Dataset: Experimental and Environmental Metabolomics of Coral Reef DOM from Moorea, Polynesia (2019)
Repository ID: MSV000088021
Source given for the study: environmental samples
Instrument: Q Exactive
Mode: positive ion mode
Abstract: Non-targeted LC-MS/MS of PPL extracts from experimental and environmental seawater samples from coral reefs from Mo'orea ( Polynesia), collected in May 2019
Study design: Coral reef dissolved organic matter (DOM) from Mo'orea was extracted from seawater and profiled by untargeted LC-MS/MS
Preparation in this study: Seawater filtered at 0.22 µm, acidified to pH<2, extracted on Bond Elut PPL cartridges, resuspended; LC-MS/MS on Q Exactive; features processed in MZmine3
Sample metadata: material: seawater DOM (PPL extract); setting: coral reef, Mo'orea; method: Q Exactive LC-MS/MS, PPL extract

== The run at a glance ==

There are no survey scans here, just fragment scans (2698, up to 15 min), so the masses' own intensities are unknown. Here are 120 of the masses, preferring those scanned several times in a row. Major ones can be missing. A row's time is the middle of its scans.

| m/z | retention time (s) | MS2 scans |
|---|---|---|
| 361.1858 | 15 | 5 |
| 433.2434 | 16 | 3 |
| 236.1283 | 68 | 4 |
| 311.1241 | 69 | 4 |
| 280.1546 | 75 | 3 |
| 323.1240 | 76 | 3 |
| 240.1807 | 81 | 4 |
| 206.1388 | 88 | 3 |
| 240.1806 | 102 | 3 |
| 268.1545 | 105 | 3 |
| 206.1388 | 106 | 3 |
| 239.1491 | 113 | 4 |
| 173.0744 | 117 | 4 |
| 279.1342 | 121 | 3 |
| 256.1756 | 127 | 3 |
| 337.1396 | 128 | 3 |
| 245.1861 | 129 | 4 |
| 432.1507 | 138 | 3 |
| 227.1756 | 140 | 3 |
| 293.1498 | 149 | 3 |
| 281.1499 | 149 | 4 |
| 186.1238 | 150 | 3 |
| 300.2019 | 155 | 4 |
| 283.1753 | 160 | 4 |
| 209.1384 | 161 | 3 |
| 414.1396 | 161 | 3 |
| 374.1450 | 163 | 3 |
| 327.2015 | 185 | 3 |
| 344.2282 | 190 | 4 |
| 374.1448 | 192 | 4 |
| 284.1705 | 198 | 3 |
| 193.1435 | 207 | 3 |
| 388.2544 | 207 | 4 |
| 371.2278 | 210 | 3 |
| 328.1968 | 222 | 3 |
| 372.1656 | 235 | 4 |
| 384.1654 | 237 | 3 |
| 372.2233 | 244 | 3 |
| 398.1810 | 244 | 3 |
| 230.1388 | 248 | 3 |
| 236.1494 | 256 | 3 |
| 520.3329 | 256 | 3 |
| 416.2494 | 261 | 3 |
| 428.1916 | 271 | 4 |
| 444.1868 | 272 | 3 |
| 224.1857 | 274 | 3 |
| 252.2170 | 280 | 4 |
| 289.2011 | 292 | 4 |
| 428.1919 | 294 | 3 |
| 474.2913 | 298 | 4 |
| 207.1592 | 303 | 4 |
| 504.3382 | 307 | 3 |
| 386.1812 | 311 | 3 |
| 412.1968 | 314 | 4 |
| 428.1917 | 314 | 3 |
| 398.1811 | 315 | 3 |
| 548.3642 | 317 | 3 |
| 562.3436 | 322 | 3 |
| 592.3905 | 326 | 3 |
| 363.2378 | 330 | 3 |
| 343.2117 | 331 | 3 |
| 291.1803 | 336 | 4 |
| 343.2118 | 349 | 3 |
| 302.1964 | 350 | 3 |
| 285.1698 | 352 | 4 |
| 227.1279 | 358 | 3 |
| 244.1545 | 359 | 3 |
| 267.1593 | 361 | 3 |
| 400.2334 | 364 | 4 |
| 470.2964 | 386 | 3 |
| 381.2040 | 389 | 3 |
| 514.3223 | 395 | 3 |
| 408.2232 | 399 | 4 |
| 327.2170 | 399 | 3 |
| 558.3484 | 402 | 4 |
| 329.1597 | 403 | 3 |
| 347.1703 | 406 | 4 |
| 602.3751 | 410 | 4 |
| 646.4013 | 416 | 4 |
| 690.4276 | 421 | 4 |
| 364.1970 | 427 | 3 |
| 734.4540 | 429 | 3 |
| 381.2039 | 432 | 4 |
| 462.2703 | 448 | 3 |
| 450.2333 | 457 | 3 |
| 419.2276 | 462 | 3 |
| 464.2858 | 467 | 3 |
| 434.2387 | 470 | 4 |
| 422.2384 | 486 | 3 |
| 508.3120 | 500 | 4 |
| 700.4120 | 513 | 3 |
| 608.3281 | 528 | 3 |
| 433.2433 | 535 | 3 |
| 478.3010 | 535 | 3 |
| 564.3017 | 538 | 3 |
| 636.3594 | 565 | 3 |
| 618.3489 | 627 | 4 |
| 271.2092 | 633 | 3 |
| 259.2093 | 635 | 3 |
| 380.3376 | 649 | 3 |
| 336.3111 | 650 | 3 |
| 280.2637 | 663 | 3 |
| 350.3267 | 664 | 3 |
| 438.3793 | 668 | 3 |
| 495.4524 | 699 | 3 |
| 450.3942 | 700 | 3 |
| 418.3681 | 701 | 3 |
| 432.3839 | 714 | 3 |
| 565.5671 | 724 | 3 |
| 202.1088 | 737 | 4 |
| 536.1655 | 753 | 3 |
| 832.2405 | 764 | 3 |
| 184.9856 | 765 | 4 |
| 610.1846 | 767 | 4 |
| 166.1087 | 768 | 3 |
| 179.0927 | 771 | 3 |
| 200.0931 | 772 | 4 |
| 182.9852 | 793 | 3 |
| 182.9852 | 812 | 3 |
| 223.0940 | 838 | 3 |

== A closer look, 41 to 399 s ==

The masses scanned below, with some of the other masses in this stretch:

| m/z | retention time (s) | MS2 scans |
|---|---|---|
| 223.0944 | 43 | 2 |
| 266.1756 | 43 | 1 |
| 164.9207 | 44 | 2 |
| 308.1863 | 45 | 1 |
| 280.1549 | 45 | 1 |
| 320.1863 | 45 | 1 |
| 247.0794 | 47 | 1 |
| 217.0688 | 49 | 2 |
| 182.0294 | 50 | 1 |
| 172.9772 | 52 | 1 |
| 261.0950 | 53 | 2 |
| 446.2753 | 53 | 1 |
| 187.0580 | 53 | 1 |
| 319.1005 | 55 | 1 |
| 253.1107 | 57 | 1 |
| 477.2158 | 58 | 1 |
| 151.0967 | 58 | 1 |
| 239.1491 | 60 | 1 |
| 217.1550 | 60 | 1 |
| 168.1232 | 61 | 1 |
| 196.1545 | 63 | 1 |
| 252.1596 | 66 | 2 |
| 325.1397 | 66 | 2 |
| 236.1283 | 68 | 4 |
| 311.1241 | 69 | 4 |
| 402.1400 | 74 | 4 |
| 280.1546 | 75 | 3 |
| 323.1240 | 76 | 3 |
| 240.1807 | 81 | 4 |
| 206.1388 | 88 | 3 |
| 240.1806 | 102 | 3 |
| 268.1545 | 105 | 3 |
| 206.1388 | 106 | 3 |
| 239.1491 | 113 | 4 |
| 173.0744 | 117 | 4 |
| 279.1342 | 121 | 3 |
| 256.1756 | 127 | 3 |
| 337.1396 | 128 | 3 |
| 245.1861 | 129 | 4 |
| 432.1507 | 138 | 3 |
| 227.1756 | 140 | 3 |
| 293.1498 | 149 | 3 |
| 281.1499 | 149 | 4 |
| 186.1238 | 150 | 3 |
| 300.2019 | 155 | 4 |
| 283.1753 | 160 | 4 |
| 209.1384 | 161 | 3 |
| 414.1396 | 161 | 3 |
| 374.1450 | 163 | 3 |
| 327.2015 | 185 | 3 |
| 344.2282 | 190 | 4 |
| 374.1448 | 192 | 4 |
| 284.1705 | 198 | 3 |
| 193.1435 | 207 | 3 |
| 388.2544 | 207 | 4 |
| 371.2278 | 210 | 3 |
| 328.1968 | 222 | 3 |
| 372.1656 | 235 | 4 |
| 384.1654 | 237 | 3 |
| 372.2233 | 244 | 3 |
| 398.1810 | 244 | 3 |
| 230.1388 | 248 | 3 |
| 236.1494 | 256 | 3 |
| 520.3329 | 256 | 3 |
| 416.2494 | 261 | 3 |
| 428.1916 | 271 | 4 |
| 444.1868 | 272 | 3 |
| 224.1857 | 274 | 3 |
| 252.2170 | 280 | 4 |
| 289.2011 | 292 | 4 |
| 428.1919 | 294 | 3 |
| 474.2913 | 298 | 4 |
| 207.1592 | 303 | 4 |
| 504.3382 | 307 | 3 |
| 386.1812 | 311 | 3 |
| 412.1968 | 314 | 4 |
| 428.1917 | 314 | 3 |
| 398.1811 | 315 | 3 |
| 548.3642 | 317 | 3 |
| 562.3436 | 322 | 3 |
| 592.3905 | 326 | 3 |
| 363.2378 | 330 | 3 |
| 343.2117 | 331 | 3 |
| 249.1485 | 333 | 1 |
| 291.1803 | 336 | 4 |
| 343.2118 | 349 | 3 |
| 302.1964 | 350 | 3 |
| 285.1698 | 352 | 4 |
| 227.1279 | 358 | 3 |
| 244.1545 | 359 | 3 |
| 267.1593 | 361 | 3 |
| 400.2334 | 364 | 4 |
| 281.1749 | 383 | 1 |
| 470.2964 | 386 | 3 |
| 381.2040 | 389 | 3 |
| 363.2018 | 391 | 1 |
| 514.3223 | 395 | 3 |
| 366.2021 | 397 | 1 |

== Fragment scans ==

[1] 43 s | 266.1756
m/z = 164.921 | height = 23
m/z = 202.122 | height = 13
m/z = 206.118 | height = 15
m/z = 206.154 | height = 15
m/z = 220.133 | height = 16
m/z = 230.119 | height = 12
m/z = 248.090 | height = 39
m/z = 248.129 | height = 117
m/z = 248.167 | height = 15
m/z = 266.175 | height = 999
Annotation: Ion formula C15H24NO3+; adduct and structure open. This scan alone may not settle the call.

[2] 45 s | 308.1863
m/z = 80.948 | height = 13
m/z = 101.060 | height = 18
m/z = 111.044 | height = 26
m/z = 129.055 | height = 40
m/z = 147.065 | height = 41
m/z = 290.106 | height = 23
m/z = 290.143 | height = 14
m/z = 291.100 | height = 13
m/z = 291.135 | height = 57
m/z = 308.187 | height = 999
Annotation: Ion formula C17H26NO4+; adduct and structure open. This scan alone may not settle the call.
Fragment ions:
308.187 precursor
147.065 C6H11O4+
111.044 C6H7O2+
101.060 C5H9O2+

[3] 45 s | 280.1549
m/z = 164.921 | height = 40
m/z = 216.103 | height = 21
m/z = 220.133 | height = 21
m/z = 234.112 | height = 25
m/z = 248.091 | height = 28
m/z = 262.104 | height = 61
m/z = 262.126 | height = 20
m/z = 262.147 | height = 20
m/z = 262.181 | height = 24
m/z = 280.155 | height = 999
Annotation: Ion formula C15H22NO4+; adduct and structure open. This scan alone may not settle the call.

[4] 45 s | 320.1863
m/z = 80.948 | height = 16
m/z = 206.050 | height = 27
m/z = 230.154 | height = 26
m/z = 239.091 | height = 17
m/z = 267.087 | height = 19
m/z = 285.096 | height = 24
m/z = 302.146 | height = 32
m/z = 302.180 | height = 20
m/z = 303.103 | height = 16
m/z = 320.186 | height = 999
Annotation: Ion formula probably C18H26NO4+. This scan alone may not settle the call.

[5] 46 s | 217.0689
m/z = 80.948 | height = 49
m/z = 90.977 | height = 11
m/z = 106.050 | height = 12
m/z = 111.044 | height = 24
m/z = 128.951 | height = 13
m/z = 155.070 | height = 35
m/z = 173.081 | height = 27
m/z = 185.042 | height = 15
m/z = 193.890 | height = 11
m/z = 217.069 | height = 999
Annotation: Ion formula probably C7H14NaO6+. This scan alone may not settle the call.

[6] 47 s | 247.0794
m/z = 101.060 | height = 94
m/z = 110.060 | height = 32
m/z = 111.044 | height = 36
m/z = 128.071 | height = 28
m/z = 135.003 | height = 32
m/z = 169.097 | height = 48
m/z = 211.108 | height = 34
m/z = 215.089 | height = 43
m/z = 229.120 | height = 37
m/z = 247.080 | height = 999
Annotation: Ion formula probably C8H16NaO7+. This scan alone may not settle the call.

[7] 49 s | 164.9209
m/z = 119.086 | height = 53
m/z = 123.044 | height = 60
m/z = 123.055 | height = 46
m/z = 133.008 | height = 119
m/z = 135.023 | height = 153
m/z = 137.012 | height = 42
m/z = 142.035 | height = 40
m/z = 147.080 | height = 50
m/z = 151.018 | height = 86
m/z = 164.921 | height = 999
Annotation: Formula: undetermined. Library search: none.

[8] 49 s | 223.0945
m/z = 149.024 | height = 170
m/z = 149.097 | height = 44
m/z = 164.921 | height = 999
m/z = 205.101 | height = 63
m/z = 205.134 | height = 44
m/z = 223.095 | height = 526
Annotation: Ion formula probably C10H16NaO4+. This spectrum alone may not be enough to confirm it. Much of the strong signal is not assigned to this ion.

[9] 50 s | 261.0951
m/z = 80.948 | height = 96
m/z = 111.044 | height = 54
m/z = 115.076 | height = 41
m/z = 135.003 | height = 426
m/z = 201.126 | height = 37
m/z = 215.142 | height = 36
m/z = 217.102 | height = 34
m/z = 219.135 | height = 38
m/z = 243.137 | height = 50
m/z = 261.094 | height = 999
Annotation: Ion formula probably C9H18NaO7+. This scan alone may not settle the call.

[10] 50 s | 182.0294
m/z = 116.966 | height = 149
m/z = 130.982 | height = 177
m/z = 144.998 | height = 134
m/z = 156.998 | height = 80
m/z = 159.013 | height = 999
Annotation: Reads as inorganic or metal-containing ion. This scan alone may not settle the call.

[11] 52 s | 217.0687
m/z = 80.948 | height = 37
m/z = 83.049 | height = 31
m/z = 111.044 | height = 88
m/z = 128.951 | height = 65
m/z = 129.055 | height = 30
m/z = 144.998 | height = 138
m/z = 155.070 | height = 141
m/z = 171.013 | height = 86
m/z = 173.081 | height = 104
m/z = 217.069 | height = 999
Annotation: Ion formula C7H14NaO6+; adduct and structure open. This scan alone may not settle the call.

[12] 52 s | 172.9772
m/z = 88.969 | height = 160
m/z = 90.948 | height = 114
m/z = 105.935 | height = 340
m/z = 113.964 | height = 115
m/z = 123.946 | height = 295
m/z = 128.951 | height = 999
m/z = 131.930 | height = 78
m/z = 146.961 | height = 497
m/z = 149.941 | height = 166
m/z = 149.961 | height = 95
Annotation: Reads as inorganic or metal-containing ion.

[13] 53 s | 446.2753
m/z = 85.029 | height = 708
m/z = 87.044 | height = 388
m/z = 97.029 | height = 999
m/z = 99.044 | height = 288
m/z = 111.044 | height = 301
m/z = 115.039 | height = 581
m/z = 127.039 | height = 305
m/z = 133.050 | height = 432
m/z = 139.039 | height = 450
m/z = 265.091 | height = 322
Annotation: Ion formula probably C22H40NO8+. This scan alone may not settle the call.
Fragment ions:
265.091 C10H17O8+
139.039 C7H7O3+
133.050 C5H9O4+
127.039 C6H7O3+
115.039 C5H7O3+
111.044 C6H7O2+
99.044 C5H7O2+
97.029 C5H5O2+
87.044 C4H7O2+
85.029 C4H5O2+

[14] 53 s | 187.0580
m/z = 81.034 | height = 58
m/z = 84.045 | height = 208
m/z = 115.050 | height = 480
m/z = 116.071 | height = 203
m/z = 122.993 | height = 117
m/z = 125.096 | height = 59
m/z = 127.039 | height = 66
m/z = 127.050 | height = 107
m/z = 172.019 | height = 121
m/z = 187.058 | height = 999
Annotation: Ion formula C6H12NaO5+; adduct and structure open. This scan alone may not settle the call.

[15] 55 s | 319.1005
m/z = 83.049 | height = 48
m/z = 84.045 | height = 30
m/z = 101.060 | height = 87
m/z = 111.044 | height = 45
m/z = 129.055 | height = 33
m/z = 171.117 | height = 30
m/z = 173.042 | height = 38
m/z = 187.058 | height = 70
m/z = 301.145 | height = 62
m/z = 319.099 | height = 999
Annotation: Ion formula probably C11H20NaO9+. This scan alone may not settle the call.

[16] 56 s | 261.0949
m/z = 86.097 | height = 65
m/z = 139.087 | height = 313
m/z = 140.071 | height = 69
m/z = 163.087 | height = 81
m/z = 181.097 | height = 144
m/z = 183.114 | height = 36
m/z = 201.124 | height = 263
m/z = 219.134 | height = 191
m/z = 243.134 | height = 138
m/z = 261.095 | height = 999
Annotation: Fragments with one fitting formula: 140.071 C7H10NO2+, 139.087 C7H11N2O+, 86.097 C5H12N+. Often a marker: 86.097 (leucine or isoleucine immonium); isomers are possible. Formula: undetermined. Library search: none.

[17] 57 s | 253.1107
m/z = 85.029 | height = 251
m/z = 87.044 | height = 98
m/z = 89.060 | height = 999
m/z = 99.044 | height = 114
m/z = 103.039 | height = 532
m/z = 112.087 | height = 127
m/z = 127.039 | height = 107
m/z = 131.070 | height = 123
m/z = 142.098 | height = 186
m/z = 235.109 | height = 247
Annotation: Fragments with one fitting formula: 142.098 C6H12N3O+, 131.070 C6H11O3+, 112.087 C5H10N3+, 103.039 C4H7O3+, 89.060 C4H9O2+, 87.044 C4H7O2+. Often a marker: 89.060 (polyethylene glycol unit); isomers are possible. Formula: undetermined. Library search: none.

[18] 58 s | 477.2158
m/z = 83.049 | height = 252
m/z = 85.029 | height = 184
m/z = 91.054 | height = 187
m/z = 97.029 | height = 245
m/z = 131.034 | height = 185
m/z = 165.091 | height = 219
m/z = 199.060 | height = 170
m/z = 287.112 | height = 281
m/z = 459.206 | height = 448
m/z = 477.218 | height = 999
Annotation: Neutral losses: H2O to 459.206. Fragments with one fitting formula: 165.091 C10H13O2+, 131.034 C5H7O4+, 97.029 C5H5O2+, 91.054 C7H7+, 85.029 C4H5O2+, 83.049 C5H7O+. Often a marker: 91.054 (benzyl or tropylium); isomers are possible. Formula: undetermined. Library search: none.

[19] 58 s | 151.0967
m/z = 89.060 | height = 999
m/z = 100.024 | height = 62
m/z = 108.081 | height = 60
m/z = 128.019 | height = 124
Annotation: Likely Triethylene glycol, OCCOCCOCCO (C6H14O4, [M+H]+). Class: Organooxygen compounds.
Fragment ions:
89.060 C4H9O2+ (piece *CCOCCO)
Chance of each structure for C6H14O4 [M+H]+:
0.80 Triethylene glycol, OCCOCCOCCO
0.20 something else

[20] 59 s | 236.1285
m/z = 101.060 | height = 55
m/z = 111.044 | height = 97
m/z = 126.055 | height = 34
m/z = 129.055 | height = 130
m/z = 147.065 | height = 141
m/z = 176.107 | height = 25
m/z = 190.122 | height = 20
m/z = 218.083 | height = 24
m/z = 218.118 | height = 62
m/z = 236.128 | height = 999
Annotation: Ion formula C13H18NO3+; adduct and structure open.
Fragment ions:
236.128 precursor
218.118 C13H16NO2+ (H2O lost)
190.122 C12H16NO+ (CH2O2 lost)
176.107 C11H14NO+ (C2H4O2 lost)
126.055 C6H8NO2+
111.044 C6H7O2+
101.060 C5H9O2+

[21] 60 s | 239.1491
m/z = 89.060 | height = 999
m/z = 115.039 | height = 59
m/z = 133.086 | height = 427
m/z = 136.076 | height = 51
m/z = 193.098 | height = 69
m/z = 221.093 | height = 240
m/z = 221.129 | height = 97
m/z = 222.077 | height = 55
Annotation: Fragments with one fitting formula: 136.076 C8H10NO+, 133.086 C6H13O3+, 89.060 C4H9O2+. Often a marker: 133.086 (polyethylene glycol unit), 89.060 (polyethylene glycol unit); isomers are possible. Ranked ion formulas (unconfirmed): C10H23O6+ 0.40. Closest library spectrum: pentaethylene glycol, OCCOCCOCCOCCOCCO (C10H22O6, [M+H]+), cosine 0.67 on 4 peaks; too weak to name it.

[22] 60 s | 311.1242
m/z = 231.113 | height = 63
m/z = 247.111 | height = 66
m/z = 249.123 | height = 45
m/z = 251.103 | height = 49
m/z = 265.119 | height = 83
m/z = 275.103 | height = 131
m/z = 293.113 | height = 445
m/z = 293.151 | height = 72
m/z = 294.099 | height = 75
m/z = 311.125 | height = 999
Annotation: Likely formula C14H18N2O6 ([M+H]+, ion C14H19N2O6+).
Fragment ions:
311.125 precursor
293.113 C14H17N2O5+ (H2O lost)
275.103 C14H15N2O4+ (2 H2O lost)
265.119 C13H17N2O4+ (CH2O2 lost)
251.103 C12H15N2O4+ (C2H4O2 lost)
231.113 C13H15N2O2+ (CH4O4 lost)

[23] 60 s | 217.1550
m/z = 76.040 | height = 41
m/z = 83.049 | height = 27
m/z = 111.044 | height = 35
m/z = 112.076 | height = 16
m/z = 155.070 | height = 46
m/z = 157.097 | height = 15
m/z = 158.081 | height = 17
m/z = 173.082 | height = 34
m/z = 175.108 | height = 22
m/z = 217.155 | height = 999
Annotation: Likely formula C10H20N2O3 ([M+H]+, ion C10H21N2O3+). This scan alone may not settle the call.
Fragment ions:
217.155 precursor
175.108 C7H15N2O3+ (C3H6 lost)
158.081 C7H12NO3+ (C3H9N lost)
157.097 C7H13N2O2+ (C3H8O lost)
112.076 C6H10NO+
111.044 C6H7O2+
83.049 C5H7O+
76.040 C2H6NO2+
Chance of each structure for C10H20N2O3 [M+H]+:
0.12 4-(6-aminohexylamino)-4-oxobutanoic acid, NCCCCCCNC(=O)CCC(=O)O (in silico)
0.88 something else

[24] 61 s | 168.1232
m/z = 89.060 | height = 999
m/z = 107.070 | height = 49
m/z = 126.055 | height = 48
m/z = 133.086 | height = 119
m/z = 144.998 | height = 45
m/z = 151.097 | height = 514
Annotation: Elutes with scan 19, and the two masses fit one molecule, C6H14O4, as [M+H]+ there and [M+NH4]+ here. Likely Triethylene glycol, OCCOCCOCCO (C6H14O4, [M+NH4]+). Class: Organooxygen compounds.
Fragment ions:
151.097 C6H15O4+ (NH3 lost)
133.086 C6H13O3+ (H2O + NH3 lost)
107.070 C4H11O3+ (piece *OCCOCCO)
89.060 C4H9O2+ (piece *CCOCCO)
Chance of each structure for C6H14O4 [M+NH4]+:
0.81 Triethylene glycol, OCCOCCOCCO
0.19 something else

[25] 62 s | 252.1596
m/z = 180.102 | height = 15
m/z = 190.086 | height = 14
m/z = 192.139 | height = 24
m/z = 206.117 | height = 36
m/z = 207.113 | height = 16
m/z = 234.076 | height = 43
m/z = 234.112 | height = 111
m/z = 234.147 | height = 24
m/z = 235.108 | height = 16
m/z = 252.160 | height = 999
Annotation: Ion formula probably C14H22NO3+.

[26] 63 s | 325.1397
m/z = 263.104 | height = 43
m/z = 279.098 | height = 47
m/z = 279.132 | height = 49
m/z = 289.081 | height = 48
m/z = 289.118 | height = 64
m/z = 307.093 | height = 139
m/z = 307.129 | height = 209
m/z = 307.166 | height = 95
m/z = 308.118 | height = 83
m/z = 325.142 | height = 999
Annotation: Neutral losses: H2O to 307.129, 2 H2O to 289.118, C2H6O to 279.098. Formula: undetermined. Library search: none.

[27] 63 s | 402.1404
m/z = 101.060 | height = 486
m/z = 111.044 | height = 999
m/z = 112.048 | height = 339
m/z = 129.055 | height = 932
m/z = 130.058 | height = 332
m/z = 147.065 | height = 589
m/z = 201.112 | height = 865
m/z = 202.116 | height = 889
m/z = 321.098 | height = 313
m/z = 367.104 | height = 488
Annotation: Likely formula C17H20O10 ([M+NH4]+, ion C17H24NO10+).
Fragment ions:
321.098 C16H17O7+
201.112 C10H17O4+
147.065 C6H11O4+
111.044 C6H7O2+
101.060 C5H9O2+

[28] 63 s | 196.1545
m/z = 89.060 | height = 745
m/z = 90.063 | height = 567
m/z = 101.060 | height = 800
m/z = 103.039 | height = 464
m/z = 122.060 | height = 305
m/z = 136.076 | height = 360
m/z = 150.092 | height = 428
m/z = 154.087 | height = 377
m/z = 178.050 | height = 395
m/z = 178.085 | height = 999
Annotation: Ion formula probably C8H22NO4+.

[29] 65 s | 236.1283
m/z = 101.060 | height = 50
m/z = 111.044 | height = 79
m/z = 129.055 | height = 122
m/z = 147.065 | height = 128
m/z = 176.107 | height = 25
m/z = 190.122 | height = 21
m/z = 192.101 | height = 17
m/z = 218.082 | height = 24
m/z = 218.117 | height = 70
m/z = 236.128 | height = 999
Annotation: Likely formula C13H17NO3 ([M+H]+, ion C13H18NO3+).
Fragment ions:
236.128 precursor
218.117 C13H16NO2+ (H2O lost)
192.101 C11H14NO2+ (C2H4O lost)
190.122 C12H16NO+ (CH2O2 lost)
176.107 C11H14NO+ (C2H4O2 lost)
111.044 C6H7O2+
101.060 C5H9O2+

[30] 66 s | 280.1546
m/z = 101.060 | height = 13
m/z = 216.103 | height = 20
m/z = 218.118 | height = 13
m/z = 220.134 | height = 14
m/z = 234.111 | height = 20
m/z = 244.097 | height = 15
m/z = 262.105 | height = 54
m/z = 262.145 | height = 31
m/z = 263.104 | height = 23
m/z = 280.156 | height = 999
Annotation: Ion formula probably C15H22NO4+. This scan alone may not settle the call.
Fragment ions:
280.156 precursor
220.134 C13H18NO2+ (C2H4O2 lost)
218.118 C13H16NO2+ (C2H6O2 lost)
216.103 C13H14NO2+
101.060 C5H9O2+

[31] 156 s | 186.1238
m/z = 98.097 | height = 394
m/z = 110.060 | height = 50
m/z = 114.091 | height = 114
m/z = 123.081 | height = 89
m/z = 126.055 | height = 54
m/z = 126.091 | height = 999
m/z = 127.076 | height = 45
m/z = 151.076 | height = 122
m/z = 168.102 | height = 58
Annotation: Likely formula C8H15N3O2 ([M+H]+, ion C8H16N3O2+).
Fragment ions:
127.076 C7H11O2+ (CH5N3 lost)
126.091 C7H12NO+ (CH4N2O lost)
126.055 C6H8NO2+ (C2H8N2 lost)
114.091 C6H12NO+ (C2H4N2O lost)
110.060 C6H8NO+ (C2H8N2O lost)
98.097 C6H12N+ (C2H4N2O2 lost)

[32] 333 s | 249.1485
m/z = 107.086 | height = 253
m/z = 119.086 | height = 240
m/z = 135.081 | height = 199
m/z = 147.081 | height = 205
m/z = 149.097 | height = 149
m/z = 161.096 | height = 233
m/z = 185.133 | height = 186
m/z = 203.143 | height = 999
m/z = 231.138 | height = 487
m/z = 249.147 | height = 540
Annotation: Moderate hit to Terrecyclic Acid, C=C1C(=O)CC2C3CCC(C(=O)O)C12CC3(C)C; C15H20O3 as [M+H]+. The formula is firmer than the structure. Could also be Damsin (C=C1C(=O)OC2C1CCC(C)C1CCC(=O)C12C). (Lipids and lipid-like molecules > Prenol lipids).
Fragment ions:
249.147 precursor
231.138 C15H19O2+ (H2O lost)
203.143 C14H19O+ (CH2O2 lost)
185.133 C14H17+ (CH2O2 + H2O lost)
161.096 C11H13O+ (C4H8O2 lost)
147.081 C10H11O+
119.086 C9H11+
107.086 C8H11+

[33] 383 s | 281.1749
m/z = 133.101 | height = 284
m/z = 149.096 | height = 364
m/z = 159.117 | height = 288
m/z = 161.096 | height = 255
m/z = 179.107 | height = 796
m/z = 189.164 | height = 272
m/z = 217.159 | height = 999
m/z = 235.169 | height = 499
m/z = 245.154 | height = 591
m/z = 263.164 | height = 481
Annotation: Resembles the [M+H-H2O]+ spectrum of artemisinin (CC1CCC2C(C)C(=O)OC3OC4(C)CCC1C32OO4, m/z 265.1434); the precursor differs by +CH4. Ion formula C16H25O4+. The scaffold is a hypothesis.
Fragment ions:
263.164 C16H23O3+ (H2O lost)
245.154 C16H21O2+ (2 H2O lost)
235.169 C15H23O2+ (CH2O2 lost)
217.159 C15H21O+ (CH2O2 + H2O lost)
189.164 C14H21+ (C2H4O4 lost)
179.107 C11H15O2+
161.096 C11H13O+
159.117 C12H15+
149.096 C10H13O+
133.101 C10H13+

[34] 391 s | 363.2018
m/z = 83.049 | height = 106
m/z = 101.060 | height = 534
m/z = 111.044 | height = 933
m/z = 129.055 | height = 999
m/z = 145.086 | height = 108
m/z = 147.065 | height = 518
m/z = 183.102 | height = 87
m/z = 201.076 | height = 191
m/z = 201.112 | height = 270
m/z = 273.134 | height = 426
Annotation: Likely formula C17H30O8 ([M+H]+, ion C17H31O8+).
Fragment ions:
273.134 C13H21O6+ (C4H10O2 lost)
201.112 C10H17O4+
201.076 C9H13O5+
183.102 C10H15O3+
147.065 C6H11O4+
145.086 C7H13O3+
111.044 C6H7O2+
101.060 C5H9O2+
83.049 C5H7O+

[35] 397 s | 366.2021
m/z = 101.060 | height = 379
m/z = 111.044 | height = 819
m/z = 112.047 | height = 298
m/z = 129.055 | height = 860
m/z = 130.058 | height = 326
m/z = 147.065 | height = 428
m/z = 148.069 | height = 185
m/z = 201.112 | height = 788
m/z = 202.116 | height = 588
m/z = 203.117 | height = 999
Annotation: Probably not a sample metabolite as such: magnesium adduct ion, MgC16H35O5Cl+.

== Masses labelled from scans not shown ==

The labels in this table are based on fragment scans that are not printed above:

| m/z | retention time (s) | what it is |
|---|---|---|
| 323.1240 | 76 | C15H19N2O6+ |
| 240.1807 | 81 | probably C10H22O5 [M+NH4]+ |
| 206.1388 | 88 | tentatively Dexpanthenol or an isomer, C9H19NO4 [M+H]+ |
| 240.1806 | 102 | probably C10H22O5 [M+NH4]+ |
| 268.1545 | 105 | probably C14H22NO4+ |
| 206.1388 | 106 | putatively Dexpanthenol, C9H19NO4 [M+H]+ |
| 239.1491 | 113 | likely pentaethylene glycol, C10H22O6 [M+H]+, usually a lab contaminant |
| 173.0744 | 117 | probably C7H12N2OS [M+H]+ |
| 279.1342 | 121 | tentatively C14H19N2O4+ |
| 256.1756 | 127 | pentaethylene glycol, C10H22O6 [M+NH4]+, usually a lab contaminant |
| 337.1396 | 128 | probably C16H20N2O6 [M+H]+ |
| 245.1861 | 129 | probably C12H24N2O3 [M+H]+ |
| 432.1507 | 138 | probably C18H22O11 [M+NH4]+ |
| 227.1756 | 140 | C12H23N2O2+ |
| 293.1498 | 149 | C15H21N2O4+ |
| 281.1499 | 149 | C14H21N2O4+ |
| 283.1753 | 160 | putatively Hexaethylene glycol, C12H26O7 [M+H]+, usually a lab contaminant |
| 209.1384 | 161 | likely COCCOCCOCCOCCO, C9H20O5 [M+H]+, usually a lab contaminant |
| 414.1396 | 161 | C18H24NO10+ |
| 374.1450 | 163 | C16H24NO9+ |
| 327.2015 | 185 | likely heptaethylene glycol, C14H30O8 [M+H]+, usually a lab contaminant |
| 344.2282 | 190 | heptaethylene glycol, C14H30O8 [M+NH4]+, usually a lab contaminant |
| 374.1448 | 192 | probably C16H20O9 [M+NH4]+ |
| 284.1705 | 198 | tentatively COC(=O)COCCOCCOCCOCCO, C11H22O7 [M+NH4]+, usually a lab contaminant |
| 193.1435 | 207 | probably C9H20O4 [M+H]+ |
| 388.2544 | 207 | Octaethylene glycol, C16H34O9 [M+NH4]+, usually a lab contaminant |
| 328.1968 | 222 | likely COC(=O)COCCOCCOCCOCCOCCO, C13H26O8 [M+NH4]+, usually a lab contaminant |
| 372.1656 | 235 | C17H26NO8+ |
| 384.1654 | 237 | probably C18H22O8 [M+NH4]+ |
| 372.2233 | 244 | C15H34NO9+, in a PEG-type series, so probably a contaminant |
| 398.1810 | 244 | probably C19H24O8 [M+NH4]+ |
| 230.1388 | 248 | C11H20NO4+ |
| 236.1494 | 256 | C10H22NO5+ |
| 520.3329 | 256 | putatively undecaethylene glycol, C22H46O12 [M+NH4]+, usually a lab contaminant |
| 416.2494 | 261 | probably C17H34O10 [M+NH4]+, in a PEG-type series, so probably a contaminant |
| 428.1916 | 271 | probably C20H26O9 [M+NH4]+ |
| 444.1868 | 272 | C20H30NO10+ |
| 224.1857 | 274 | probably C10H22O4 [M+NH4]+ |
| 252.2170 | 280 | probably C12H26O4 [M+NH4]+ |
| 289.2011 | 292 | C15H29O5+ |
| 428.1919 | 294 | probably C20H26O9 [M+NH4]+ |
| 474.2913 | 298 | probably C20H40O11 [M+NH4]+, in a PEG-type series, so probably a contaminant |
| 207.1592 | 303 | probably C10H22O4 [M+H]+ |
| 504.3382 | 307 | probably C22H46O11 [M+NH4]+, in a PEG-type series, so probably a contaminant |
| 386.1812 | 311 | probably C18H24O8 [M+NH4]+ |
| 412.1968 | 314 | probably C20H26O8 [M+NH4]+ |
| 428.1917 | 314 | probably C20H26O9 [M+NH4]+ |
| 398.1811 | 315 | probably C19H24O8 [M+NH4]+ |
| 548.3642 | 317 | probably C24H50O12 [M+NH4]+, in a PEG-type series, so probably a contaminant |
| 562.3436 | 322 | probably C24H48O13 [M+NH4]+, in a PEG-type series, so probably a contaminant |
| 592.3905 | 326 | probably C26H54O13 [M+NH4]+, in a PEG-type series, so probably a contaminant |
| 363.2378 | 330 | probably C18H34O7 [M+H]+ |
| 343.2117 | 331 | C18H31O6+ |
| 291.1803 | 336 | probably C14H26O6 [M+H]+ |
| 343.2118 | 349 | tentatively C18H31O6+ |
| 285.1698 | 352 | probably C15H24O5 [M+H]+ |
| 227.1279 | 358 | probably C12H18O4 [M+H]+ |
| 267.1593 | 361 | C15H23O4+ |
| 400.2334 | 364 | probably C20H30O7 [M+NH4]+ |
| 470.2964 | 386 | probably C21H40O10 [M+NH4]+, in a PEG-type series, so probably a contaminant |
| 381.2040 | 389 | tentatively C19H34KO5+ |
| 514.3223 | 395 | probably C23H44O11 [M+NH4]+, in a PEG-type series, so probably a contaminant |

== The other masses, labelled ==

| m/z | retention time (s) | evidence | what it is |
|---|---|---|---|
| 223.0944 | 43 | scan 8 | tentatively C10H16NaO4+ (the spectrum may be mixed) |
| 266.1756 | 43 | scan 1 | probably C15H24NO3+ |
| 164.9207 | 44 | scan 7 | no label |
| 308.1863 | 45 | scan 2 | probably C17H26NO4+ |
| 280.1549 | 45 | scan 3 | probably C15H22NO4+ |
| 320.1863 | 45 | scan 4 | tentatively C18H26NO4+ |
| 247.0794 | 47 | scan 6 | tentatively C8H16NaO7+ |
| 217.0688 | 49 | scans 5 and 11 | tentatively C7H14NaO6+ |
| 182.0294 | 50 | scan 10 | probably an inorganic or metal-containing ion |
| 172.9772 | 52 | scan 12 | probably an inorganic or metal-containing ion |
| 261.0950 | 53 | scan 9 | tentatively C9H18NaO7+ |
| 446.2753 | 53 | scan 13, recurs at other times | tentatively C22H40NO8+ (perhaps background, or a peak's tail) |
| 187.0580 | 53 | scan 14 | probably C6H12NaO5+ |
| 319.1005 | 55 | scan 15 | tentatively C11H20NaO9+ |
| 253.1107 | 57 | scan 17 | no label |
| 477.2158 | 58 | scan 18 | no label |
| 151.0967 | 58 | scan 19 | likely Triethylene glycol, C6H14O4 [M+H]+, usually a lab contaminant |
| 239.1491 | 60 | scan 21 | no label |
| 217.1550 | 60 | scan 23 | probably C10H20N2O3 [M+H]+ |
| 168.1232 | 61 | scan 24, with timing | probably [M+NH4]+ of the molecule that gives 151.0967 (likely Triethylene glycol), usually a lab contaminant |
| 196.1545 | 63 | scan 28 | tentatively C8H22NO4+ |
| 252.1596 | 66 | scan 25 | tentatively C14H22NO3+ |
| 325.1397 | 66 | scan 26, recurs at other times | no label (perhaps background, or a peak's tail) |
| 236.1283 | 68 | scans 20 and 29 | probably C13H17NO3 [M+H]+ |
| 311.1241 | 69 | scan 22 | probably C14H18N2O6 [M+H]+ |
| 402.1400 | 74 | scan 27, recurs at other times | probably C17H20O10 [M+NH4]+ (perhaps background, or a peak's tail) |
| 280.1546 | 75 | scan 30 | tentatively C15H22NO4+ |
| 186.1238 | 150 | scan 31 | probably C8H15N3O2 [M+H]+ |
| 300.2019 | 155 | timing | probably [M+NH4]+ of the molecule that gives 283.1753 (putatively Hexaethylene glycol), usually a lab contaminant |
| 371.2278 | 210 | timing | probably [M+H]+ of the molecule that gives 388.2544 (Octaethylene glycol), usually a lab contaminant |
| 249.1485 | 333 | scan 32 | tentatively Terrecyclic Acid or an isomer, C15H20O3 [M+H]+ |
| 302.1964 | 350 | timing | probably [M+NH4]+ of the molecule that gives 285.1698 (C15H24O5) |
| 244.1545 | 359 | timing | probably [M+NH4]+ of the molecule that gives 227.1279 (C12H18O4) |
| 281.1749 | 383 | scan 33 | C16H25O4+ |
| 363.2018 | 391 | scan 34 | probably C17H30O8 [M+H]+ |
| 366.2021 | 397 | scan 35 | probably a magnesium adduct ion |

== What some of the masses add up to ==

- At 58 s, 2 masses probably come from one molecule, likely Triethylene glycol (C6H14O4), usually a lab contaminant: 151.0967 [M+H]+ and 168.1232 [M+NH4]+.
- At 160 s, 2 masses probably come from one molecule, putatively Hexaethylene glycol (C12H26O7), usually a lab contaminant: 283.1753 [M+H]+ and 300.2019 [M+NH4]+.
- At 207 s, 2 masses probably come from one molecule, Octaethylene glycol (C16H34O9), usually a lab contaminant: 388.2544 [M+NH4]+ and 371.2278 [M+H]+.
- At 352 s, 2 masses probably come from one molecule, C15H24O5: 285.1698 [M+H]+ and 302.1964 [M+NH4]+.
- At 358 s, 2 masses probably come from one molecule, C12H18O4: 227.1279 [M+H]+ and 244.1545 [M+NH4]+.